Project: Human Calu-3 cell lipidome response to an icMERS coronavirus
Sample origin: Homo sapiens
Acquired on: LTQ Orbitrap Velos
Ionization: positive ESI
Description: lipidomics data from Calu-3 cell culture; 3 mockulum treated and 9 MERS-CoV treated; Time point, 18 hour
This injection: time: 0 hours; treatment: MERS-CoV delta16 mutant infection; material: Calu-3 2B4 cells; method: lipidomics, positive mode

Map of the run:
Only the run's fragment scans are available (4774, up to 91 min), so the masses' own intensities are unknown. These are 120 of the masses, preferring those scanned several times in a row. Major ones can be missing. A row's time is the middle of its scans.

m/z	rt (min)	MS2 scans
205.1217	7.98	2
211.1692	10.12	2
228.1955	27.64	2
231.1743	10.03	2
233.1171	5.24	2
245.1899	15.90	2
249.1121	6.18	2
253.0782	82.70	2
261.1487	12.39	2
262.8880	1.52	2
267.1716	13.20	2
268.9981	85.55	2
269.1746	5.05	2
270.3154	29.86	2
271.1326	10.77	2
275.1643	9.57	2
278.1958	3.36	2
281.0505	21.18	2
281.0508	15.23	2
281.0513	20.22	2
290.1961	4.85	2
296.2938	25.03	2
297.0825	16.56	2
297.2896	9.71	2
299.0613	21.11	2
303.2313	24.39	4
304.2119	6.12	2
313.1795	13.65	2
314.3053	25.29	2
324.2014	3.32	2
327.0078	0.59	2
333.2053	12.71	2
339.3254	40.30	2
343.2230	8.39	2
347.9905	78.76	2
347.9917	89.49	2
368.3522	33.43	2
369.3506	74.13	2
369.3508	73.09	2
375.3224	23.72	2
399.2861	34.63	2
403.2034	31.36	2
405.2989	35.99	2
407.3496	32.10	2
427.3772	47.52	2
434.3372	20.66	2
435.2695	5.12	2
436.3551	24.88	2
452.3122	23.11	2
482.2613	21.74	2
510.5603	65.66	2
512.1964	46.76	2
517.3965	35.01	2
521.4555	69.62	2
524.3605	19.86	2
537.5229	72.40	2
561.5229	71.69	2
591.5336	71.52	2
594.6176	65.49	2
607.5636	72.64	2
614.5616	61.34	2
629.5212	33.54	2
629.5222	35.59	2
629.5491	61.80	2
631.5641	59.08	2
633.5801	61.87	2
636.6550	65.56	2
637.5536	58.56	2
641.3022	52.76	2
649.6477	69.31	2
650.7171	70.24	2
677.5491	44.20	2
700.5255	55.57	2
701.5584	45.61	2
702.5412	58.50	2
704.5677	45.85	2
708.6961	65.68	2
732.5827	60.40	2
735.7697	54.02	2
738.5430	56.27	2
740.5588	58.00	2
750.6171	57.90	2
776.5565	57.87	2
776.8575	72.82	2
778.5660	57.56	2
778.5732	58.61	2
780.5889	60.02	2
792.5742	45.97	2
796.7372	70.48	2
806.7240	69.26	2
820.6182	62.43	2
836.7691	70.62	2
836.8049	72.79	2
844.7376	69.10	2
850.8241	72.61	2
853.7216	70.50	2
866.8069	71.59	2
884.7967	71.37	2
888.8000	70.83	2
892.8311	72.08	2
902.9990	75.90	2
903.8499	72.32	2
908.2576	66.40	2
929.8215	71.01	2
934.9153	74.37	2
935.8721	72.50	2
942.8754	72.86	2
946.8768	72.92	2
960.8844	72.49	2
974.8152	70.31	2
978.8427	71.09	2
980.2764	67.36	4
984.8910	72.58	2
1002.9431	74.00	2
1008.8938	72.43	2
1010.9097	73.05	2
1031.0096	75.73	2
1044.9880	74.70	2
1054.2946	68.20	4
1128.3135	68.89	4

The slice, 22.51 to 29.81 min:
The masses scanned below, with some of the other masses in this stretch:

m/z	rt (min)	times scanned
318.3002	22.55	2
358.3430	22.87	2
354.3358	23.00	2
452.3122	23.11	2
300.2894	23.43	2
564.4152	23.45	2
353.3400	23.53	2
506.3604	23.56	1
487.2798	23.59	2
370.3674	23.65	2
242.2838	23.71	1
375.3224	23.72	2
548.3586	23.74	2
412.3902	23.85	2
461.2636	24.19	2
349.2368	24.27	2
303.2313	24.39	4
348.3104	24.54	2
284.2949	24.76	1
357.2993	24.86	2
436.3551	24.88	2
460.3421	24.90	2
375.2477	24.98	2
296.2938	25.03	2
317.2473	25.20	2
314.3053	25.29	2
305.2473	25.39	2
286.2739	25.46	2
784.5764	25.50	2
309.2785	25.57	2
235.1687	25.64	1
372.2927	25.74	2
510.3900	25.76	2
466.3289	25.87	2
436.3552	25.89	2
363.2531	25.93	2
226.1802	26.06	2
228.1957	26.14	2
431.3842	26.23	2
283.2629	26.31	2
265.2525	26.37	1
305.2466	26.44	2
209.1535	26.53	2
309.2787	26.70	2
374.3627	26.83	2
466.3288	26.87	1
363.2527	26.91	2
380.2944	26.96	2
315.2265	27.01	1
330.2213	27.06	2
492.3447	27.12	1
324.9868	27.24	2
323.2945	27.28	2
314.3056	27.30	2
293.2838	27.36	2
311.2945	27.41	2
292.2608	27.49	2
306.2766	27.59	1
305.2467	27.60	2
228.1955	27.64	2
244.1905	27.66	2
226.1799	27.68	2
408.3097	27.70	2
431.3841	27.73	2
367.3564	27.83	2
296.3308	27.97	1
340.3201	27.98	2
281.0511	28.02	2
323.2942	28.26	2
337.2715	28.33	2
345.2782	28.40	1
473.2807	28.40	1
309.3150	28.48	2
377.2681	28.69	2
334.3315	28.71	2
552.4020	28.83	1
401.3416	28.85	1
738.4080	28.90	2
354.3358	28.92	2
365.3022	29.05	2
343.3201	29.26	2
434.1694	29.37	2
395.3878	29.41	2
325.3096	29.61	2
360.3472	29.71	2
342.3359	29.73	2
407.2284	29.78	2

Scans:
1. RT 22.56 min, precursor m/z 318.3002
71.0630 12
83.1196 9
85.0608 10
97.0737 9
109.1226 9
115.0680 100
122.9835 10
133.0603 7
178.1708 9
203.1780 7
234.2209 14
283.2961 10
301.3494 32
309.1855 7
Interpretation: Ion formula probably C18H40NO3+. Much of the strong signal is not assigned to this ion.

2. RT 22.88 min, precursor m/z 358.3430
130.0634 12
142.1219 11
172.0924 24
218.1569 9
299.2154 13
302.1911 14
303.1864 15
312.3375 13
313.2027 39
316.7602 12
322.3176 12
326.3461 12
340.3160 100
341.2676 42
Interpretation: Neutral losses: CH2O2 to 312.3375.

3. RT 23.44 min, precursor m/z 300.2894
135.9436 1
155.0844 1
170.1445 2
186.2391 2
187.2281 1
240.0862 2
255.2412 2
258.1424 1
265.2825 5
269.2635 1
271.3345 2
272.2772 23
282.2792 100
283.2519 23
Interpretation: Ion formula C18H38NO2+; adduct and structure open. Confidence 0.99.
Peaks:
  282.2792 C18H36NO+ (loss of H2O)

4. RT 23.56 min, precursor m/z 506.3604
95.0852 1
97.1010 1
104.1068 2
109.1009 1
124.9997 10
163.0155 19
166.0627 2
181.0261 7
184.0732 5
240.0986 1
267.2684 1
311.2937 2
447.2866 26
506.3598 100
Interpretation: C26H52NO6P, seen as [M+H]+: LPC O-18:2. Double-bond position and branching are not determined. Belongs to ether lysophosphatidylcholine.
Peaks:
  124.9997 C2H6O4P+
  163.0155 C5H8O4P+
  181.0261 C5H10O5P+
  184.0732 C5H15NO4P+
  447.2866 C23H44O6P+ (loss of C3H9N)
  506.3598 precursor

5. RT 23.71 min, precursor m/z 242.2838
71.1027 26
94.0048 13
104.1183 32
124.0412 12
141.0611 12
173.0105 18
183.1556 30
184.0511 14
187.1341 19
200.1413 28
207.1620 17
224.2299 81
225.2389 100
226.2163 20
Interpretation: Ion formula probably C16H36N+. Much of the strong signal is not assigned to this ion.

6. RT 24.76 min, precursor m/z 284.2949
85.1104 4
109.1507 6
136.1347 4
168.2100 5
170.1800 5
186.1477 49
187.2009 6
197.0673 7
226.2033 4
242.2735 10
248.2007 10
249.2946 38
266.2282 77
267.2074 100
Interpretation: Ion formula probably C18H38NO+. Much of the strong signal is not assigned to this ion.

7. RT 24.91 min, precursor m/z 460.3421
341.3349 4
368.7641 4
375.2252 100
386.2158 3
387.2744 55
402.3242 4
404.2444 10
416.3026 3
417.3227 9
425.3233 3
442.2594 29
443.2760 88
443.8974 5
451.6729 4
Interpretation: Ion formula probably C28H46NO4+. This scan alone may not settle the call. Much of the strong signal is not assigned to this ion.

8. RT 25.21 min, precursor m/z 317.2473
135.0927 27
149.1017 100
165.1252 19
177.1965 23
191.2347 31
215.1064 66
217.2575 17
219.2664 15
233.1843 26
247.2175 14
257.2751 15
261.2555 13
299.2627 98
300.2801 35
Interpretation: Ion formula C21H33O2+; adduct and structure open. This scan alone may not settle the call. Much of the strong signal is not assigned to this ion.

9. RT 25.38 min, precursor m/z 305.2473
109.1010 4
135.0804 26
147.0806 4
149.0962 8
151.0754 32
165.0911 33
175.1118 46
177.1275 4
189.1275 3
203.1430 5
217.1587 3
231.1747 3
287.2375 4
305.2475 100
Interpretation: Ion formula C20H33O2+; adduct and structure open. Confidence 1.00.
Peaks:
  109.1010 C8H13+
  135.0804 C9H11O+
  147.0806 C10H11O+
  149.0962 C10H13O+
  151.0754 C9H11O2+
  165.0911 C10H13O2+
  175.1118 C12H15O+
  177.1275 C12H17O+
  189.1275 C13H17O+
  203.1430 C14H19O+
  217.1587 C15H21O+ (loss of C5H12O)
  231.1747 C16H23O+ (loss of C4H10O)
  287.2375 C20H31O+ (loss of H2O)
  305.2475 precursor

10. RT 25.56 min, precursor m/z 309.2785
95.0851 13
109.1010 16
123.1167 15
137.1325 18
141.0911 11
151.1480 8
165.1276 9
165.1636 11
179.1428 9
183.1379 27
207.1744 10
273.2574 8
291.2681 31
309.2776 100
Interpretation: Ion formula C20H37O2+; adduct and structure open. Confidence 1.00.
Peaks:
  95.0851 C7H11+
  109.1010 C8H13+
  123.1167 C9H15+
  137.1325 C10H17+
  141.0911 C8H13O2+
  151.1480 C11H19+
  165.1276 C11H17O+
  165.1636 C12H21+
  179.1428 C12H19O+
  183.1379 C11H19O2+
  207.1744 C14H23O+
  273.2574 C20H33+ (loss of 2 H2O)
  291.2681 C20H35O+ (loss of H2O)
  309.2776 precursor

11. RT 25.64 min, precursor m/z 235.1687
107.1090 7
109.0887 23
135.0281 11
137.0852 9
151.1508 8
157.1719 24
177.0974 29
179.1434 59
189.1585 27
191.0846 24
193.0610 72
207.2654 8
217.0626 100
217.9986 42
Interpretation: Ion formula probably C15H23O2+. Much of the strong signal is not assigned to this ion.

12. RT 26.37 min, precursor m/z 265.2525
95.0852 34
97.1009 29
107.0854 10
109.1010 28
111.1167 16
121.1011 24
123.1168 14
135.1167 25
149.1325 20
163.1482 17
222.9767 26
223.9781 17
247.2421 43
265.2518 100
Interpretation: Ion formula C18H33O+; adduct and structure open. Confidence 1.00. Likely class: Fatty Acyls.
Peaks:
  95.0852 C7H11+
  97.1009 C7H13+
  107.0854 C8H11+
  109.1010 C8H13+
  111.1167 C8H15+
  121.1011 C9H13+
  123.1168 C9H15+
  135.1167 C10H15+
  149.1325 C11H17+
  163.1482 C12H19+
  247.2421 C18H31+ (loss of H2O)
  265.2518 precursor

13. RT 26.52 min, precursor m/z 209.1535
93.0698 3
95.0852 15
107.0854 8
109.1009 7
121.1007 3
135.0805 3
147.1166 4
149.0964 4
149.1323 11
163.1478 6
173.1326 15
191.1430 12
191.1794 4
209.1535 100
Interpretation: Ion C13H21O2+, likely [M+H]+ of C13H20O2; structure open. Confidence 0.73.
Peaks:
  93.0698 C7H9+
  95.0852 C7H11+
  107.0854 C8H11+
  109.1009 C8H13+
  121.1007 C9H13+ (loss of C4H8O2)
  135.0805 C9H11O+ (loss of C4H10O)
  147.1166 C11H15+ (loss of C2H6O2)
  149.0964 C10H13O+ (loss of C3H8O)
  149.1323 C11H17+ (loss of C2H4O2)
  163.1478 C12H19+ (loss of CH2O2)
  173.1326 C13H17+ (loss of 2 H2O)
  191.1430 C13H19O+ (loss of H2O)
  209.1535 precursor

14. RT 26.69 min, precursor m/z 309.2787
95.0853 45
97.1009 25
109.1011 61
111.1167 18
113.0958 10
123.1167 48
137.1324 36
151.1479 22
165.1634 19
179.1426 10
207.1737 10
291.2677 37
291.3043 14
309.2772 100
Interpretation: Ion formula C20H37O2+; adduct and structure open. Confidence 1.00.
Peaks:
  95.0853 C7H11+
  97.1009 C7H13+
  109.1011 C8H13+
  111.1167 C8H15+
  113.0958 C7H13O+
  123.1167 C9H15+
  137.1324 C10H17+
  151.1479 C11H19+
  165.1634 C12H21+
  179.1426 C12H19O+
  207.1737 C14H23O+
  291.2677 C20H35O+ (loss of H2O)
  309.2772 precursor

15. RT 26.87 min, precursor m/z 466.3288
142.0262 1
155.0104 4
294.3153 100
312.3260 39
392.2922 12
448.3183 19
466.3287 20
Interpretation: Ion C23H49NO6P+, likely [M+H]+ of C23H48NO6P; structure open. Confidence 0.98. Likely class: Glycerophospholipids.
Peaks:
  155.0104 C3H8O5P+
  294.3153 C20H40N+
  312.3260 C20H42NO+
  392.2922 C20H43NO4P+ (loss of C3H6O2)
  448.3183 C23H47NO5P+ (loss of H2O)
  466.3287 precursor

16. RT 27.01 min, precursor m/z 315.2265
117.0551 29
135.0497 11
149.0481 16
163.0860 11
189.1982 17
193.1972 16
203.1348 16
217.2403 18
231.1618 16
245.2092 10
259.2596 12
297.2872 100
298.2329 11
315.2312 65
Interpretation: Small ions: 117.0551 C5H9O3+.

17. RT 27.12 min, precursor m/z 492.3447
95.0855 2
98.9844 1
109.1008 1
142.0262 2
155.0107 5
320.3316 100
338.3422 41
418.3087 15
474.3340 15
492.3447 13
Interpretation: Lipid LPE O-20:2 (C25H50NO6P, [M+H]+); chains and positions are not fixed. Confidence 0.92.
Peaks:
  155.0107 C3H8O5P+
  320.3316 C22H42N+
  338.3422 C22H44NO+
  418.3087 C22H45NO4P+ (loss of C3H6O2)
  474.3340 C25H49NO5P+ (loss of H2O)
  492.3447 precursor

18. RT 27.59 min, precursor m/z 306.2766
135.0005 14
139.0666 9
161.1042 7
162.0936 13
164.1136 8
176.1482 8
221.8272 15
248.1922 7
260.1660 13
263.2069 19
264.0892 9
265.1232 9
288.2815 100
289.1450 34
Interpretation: Ion formula probably C18H37NNaO+. Another ion of the same compound would help confirm this. Much of the strong signal is not assigned to this ion.

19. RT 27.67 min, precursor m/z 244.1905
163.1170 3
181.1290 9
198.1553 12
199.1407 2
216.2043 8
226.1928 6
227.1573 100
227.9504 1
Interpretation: Ion formula C13H26NO3+; adduct and structure open. This scan alone may not settle the call. Much of the strong signal is not assigned to this ion.

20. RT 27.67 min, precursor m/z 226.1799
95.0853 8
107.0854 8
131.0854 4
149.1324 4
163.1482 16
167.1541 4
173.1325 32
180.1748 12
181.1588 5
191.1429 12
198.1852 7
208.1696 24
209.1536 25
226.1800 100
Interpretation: Ion formula C13H24NO2+; adduct and structure open. Confidence 1.00.
Peaks:
  95.0853 C7H11+
  107.0854 C8H11+
  131.0854 C10H11+
  149.1324 C11H17+ (loss of C2H7NO2)
  163.1482 C12H19+ (loss of CH5NO2)
  173.1325 C13H17+ (loss of 2 H2O + NH3)
  180.1748 C12H22N+ (loss of CH2O2)
  181.1588 C12H21O+ (loss of CH3NO)
  191.1429 C13H19O+ (loss of H2O + NH3)
  198.1852 C12H24NO+ (loss of CO)
  208.1696 C13H22NO+ (loss of H2O)
  209.1536 C13H21O2+ (loss of NH3)
  226.1800 precursor

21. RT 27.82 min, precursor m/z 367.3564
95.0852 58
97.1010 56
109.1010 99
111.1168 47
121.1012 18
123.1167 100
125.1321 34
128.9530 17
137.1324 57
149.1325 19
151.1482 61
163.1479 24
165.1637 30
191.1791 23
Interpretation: Ion C24H47O2+, likely [M+H]+ of C24H46O2; structure open. Confidence 0.93.
Peaks:
  95.0852 C7H11+
  97.1010 C7H13+
  109.1010 C8H13+
  111.1168 C8H15+
  121.1012 C9H13+
  123.1167 C9H15+
  125.1321 C9H17+
  137.1324 C10H17+
  149.1325 C11H17+
  151.1482 C11H19+
  163.1479 C12H19+
  165.1637 C12H21+
  191.1791 C14H23+

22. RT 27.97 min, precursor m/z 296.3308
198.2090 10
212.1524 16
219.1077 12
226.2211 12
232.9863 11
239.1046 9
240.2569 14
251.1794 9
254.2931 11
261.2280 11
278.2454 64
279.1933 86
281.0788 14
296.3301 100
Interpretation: Ion formula probably C20H42N+. Another ion of the same compound would help confirm this. Much of the strong signal is not assigned to this ion.

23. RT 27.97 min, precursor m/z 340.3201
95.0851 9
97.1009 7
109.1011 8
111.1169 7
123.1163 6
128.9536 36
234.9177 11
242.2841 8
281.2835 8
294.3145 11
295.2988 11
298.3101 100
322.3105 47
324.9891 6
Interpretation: Ion formula C21H42NO2+; adduct and structure open. Confidence 1.00.
Peaks:
  95.0851 C7H11+
  97.1009 C7H13+
  109.1011 C8H13+
  111.1169 C8H15+
  123.1163 C9H15+
  242.2841 C16H36N+ (loss of C5H6O2)
  281.2835 C19H37O+ (loss of C2H5NO)
  294.3145 C20H40N+ (loss of CH2O2)
  295.2988 C20H39O+ (loss of CH3NO)
  298.3101 C19H40NO+ (loss of C2H2O)
  322.3105 C21H40NO+ (loss of H2O)

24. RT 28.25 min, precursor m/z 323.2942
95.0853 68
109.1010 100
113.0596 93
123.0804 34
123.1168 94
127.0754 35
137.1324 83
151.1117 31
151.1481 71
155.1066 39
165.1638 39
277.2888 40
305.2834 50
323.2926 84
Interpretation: Ion C21H39O2+, likely [M+H]+ of C21H38O2; structure open. Confidence 0.81.
Peaks:
  95.0853 C7H11+
  109.1010 C8H13+
  113.0596 C6H9O2+
  123.0804 C8H11O+
  123.1168 C9H15+
  127.0754 C7H11O2+
  137.1324 C10H17+
  151.1117 C10H15O+
  151.1481 C11H19+
  155.1066 C9H15O2+
  165.1638 C12H21+
  277.2888 C20H37+ (loss of CH2O2)
  305.2834 C21H37O+ (loss of H2O)
  323.2926 precursor
Possible structures for C21H38O2 [M+H]+ (probability):
  3-Hexadecyl-5-methylfuran-2(5H)-one, CCCCCCCCCCCCCCCCC1=CC(C)OC1=O 0.16
  none of these 0.84

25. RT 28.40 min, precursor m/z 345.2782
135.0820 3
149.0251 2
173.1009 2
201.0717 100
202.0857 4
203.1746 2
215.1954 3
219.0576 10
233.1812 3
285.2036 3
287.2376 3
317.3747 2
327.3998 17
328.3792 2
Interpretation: Ion formula C23H37O2+; adduct and structure open. This scan alone may not settle the call. Much of the strong signal is not assigned to this ion.

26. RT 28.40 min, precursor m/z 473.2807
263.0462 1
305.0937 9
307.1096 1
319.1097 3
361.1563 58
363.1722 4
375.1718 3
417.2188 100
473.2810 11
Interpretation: Ion C28H42O4P+, likely [M+H]+ of C28H41O4P; structure open. Confidence 0.92. Likely class: Organic phosphoric acids and derivatives.
Peaks:
  305.0937 C16H18O4P+
  361.1563 C20H26O4P+
  417.2188 C24H34O4P+ (loss of C4H8)
  473.2810 precursor
Possible structures for C28H41O4P [M+H]+ (probability):
  CC(C)(C)c1cc2c(c(C(C)(C)C)c1)OP(=O)(O)Oc1c-2cc(C(C)(C)C)cc1C(C)(C)C 0.49
  CCCc1cc2c(c(C(C)(C)C)c1)OP(=O)(O)Oc1c(cc(CCC)cc1C(C)(C)C)CC2 0.03
  none of these 0.48

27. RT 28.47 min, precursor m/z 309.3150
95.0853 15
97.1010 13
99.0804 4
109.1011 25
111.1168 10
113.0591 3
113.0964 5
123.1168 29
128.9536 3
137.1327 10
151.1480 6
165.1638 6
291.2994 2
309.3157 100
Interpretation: Ion formula C21H41O+; adduct and structure open. Confidence 1.00.
Peaks:
  95.0853 C7H11+
  97.1010 C7H13+
  99.0804 C6H11O+
  109.1011 C8H13+
  111.1168 C8H15+
  113.0964 C7H13O+
  123.1168 C9H15+
  137.1327 C10H17+
  151.1480 C11H19+
  165.1638 C12H21+
  309.3157 precursor

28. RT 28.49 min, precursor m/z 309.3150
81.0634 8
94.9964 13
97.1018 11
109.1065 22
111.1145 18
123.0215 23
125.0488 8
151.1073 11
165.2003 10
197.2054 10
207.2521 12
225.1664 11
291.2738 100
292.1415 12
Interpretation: Ion formula C21H41O+; adduct and structure open. This scan alone may not settle the call. Much of the strong signal is not assigned to this ion.

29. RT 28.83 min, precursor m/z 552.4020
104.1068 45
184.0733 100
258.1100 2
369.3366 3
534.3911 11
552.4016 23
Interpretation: lysophosphatidylcholine; LPC 20:0; C28H58NO7P; [M+H]+. The spectrum gives chain length, not branching or attachment site.
Peaks:
  104.1068 C5H14NO+
  184.0733 C5H15NO4P+
  534.3911 C28H57NO6P+ (loss of H2O)
  552.4016 precursor

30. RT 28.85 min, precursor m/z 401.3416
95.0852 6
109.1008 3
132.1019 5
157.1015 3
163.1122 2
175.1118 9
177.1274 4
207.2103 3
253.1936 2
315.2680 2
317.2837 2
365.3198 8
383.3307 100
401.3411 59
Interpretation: Ion formula C27H45O2+; adduct and structure open. Confidence 1.00. Likely class: Steroids and steroid derivatives.
Peaks:
  95.0852 C7H11+
  175.1118 C12H15O+
  365.3198 C27H41+ (loss of 2 H2O)
  383.3307 C27H43O+ (loss of H2O)
  401.3411 precursor

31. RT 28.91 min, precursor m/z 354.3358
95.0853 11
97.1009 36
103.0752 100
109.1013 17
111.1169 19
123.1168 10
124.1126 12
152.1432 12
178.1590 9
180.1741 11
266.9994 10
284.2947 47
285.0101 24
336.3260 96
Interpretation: Ion C22H44NO2+, likely [M+H]+ of C22H43NO2; structure open. Confidence 0.82.
Peaks:
  95.0853 C7H11+
  97.1009 C7H13+
  103.0752 C5H11O2+
  109.1013 C8H13+
  111.1169 C8H15+
  123.1168 C9H15+
  124.1126 C8H14N+
  152.1432 C10H18N+
  178.1590 C12H20N+
  180.1741 C12H22N+
  284.2947 C18H38NO+ (loss of C4H6O)
  336.3260 C22H42NO+ (loss of H2O)

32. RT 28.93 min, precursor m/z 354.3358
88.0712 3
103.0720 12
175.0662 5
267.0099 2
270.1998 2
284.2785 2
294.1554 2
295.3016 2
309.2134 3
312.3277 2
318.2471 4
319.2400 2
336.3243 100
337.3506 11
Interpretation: Ion formula C22H44NO2+; adduct and structure open. This scan alone may not settle the call.

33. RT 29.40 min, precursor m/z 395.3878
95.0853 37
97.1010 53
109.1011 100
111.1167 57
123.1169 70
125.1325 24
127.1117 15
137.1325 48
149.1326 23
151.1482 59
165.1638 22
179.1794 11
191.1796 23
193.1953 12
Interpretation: Ion C26H51O2+, likely [M+H]+ of C26H50O2; structure open. Confidence 0.81.
Peaks:
  95.0853 C7H11+
  97.1010 C7H13+
  109.1011 C8H13+
  111.1167 C8H15+
  123.1169 C9H15+
  125.1325 C9H17+
  127.1117 C8H15O+
  137.1325 C10H17+
  149.1326 C11H17+
  151.1482 C11H19+
  165.1638 C12H21+
  179.1794 C13H23+
  191.1796 C14H23+
  193.1953 C14H25+

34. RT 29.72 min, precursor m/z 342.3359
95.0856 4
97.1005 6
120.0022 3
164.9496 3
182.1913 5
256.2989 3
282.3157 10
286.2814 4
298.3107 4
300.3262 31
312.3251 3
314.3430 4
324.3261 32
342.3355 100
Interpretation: Ion formula probably C21H44NO2+. Confidence 0.79.
Peaks:
  95.0856 C7H11+
  97.1005 C7H13+
  256.2989 C17H38N+ (loss of C4H6O2)
  282.3157 C19H40N+ (loss of C2H4O2)
  298.3107 C19H40NO+ (loss of C2H4O)
  300.3262 C19H42NO+ (loss of C2H2O)
  312.3251 C20H42NO+ (loss of CH2O)
  324.3261 C21H42NO+ (loss of H2O)
  342.3355 precursor

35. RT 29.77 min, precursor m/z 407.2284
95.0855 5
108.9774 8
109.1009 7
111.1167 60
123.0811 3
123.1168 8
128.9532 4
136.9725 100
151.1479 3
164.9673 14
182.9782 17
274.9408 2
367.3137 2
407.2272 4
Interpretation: Ion C20H39O4S2+, likely [M+H]+ of C20H38O4S2; structure open. Confidence 0.95.
Peaks:
  95.0855 C7H11+
  108.9774 C2H5OS2+
  109.1009 C8H13+
  111.1167 C8H15+
  123.1168 C9H15+
  136.9725 C3H5O2S2+
  164.9673 C4H5O3S2+
  182.9782 C4H7O4S2+
  407.2272 precursor
Possible structures for C20H38O4S2 [M+H]+ (probability):
  CCCCC(CC)COC(=O)CSSCC(=O)OCC(CC)CCCC 0.26
  CC(C)CCCCCOC(=O)CSSCC(=O)OCCCCCC(C)C 0.12
  octyl 2-[(2-octoxy-2-oxoethyl)disulfanyl]acetate, CCCCCCCCOC(=O)CSSCC(=O)OCCCCCCCC 0.06
  none of these 0.56

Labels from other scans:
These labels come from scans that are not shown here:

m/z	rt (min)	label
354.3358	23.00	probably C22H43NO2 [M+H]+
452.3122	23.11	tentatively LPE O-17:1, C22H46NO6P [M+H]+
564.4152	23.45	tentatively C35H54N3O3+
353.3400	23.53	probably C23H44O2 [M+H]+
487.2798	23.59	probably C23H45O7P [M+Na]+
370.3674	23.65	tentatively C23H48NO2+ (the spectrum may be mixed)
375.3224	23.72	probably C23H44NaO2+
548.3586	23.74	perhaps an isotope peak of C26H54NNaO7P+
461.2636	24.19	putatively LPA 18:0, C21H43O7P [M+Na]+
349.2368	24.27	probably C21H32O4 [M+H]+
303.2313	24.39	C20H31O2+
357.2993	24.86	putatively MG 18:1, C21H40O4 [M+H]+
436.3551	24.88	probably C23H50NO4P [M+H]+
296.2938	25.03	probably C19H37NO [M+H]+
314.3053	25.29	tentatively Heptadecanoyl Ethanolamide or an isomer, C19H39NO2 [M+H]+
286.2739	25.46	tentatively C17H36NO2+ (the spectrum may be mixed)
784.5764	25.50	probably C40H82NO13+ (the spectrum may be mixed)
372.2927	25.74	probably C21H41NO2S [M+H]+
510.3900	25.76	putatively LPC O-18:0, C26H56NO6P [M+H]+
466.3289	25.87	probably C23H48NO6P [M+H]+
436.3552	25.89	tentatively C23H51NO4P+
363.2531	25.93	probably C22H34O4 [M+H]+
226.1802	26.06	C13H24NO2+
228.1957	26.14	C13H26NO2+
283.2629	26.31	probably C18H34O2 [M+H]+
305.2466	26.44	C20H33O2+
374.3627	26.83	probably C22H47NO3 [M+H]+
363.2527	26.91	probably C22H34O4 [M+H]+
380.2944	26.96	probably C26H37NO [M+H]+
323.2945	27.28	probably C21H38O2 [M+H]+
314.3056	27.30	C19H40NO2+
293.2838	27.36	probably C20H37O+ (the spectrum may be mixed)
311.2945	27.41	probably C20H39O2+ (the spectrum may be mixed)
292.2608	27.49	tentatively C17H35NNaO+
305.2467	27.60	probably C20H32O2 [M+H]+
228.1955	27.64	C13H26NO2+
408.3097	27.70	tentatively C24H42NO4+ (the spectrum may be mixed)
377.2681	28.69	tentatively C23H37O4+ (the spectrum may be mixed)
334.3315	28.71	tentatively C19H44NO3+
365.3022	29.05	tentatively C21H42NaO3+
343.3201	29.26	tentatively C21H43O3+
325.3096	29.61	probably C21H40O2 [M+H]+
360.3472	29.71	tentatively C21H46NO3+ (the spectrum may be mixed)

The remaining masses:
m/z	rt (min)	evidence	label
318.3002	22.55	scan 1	tentatively C18H40NO3+ (the spectrum may be mixed)
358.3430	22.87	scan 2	unknown
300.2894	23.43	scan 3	C18H38NO2+
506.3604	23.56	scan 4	putatively LPC O-18:2, C26H52NO6P [M+H]+
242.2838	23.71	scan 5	tentatively C16H36N+ (the spectrum may be mixed)
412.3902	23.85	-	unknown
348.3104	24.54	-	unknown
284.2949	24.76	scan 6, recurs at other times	tentatively C18H38NO+ (the spectrum may be mixed) (perhaps background, or a peak's tail)
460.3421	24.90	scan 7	tentatively C28H46NO4+ (the spectrum may be mixed)
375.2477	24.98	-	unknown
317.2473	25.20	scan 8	probably C21H33O2+ (the spectrum may be mixed)
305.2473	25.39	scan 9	C20H33O2+
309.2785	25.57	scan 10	C20H37O2+
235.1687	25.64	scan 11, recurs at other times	tentatively C15H23O2+ (the spectrum may be mixed) (perhaps background, or a peak's tail)
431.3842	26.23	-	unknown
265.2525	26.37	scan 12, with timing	probably [M+H-H2O]+ of the molecule that gives 283.2629 (C18H34O2)
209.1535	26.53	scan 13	probably C13H20O2 [M+H]+
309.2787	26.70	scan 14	C20H37O2+
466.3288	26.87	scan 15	probably C23H48NO6P [M+H]+
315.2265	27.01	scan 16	unknown
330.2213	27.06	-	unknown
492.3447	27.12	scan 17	LPE O-20:2, C25H50NO6P [M+H]+
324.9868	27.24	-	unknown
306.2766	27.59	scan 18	tentatively C18H37NNaO+ (the spectrum may be mixed)
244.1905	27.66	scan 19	probably C13H26NO3+ (the spectrum may be mixed)
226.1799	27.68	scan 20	C13H24NO2+
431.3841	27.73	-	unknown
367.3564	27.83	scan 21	probably C24H46O2 [M+H]+
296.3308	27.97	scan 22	tentatively C20H42N+ (the spectrum may be mixed)
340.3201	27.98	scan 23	C21H42NO2+
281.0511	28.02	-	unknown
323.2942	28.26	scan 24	probably C21H38O2 [M+H]+
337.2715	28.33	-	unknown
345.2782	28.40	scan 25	probably C23H37O2+ (the spectrum may be mixed)
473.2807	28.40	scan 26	probably C28H41O4P [M+H]+
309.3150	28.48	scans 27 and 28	C21H41O+
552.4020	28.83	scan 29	LPC 20:0, C28H58NO7P [M+H]+
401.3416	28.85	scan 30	C27H45O2+
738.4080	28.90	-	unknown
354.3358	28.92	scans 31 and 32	probably C22H43NO2 [M+H]+
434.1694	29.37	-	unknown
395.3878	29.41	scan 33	probably C26H50O2 [M+H]+
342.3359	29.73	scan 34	tentatively C21H44NO2+
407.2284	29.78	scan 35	probably C20H38O4S2 [M+H]+

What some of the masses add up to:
- At 26.31 min, 2 masses probably come from one molecule, C18H34O2: 283.2629 [M+H]+ and 265.2525 [M+H-H2O]+.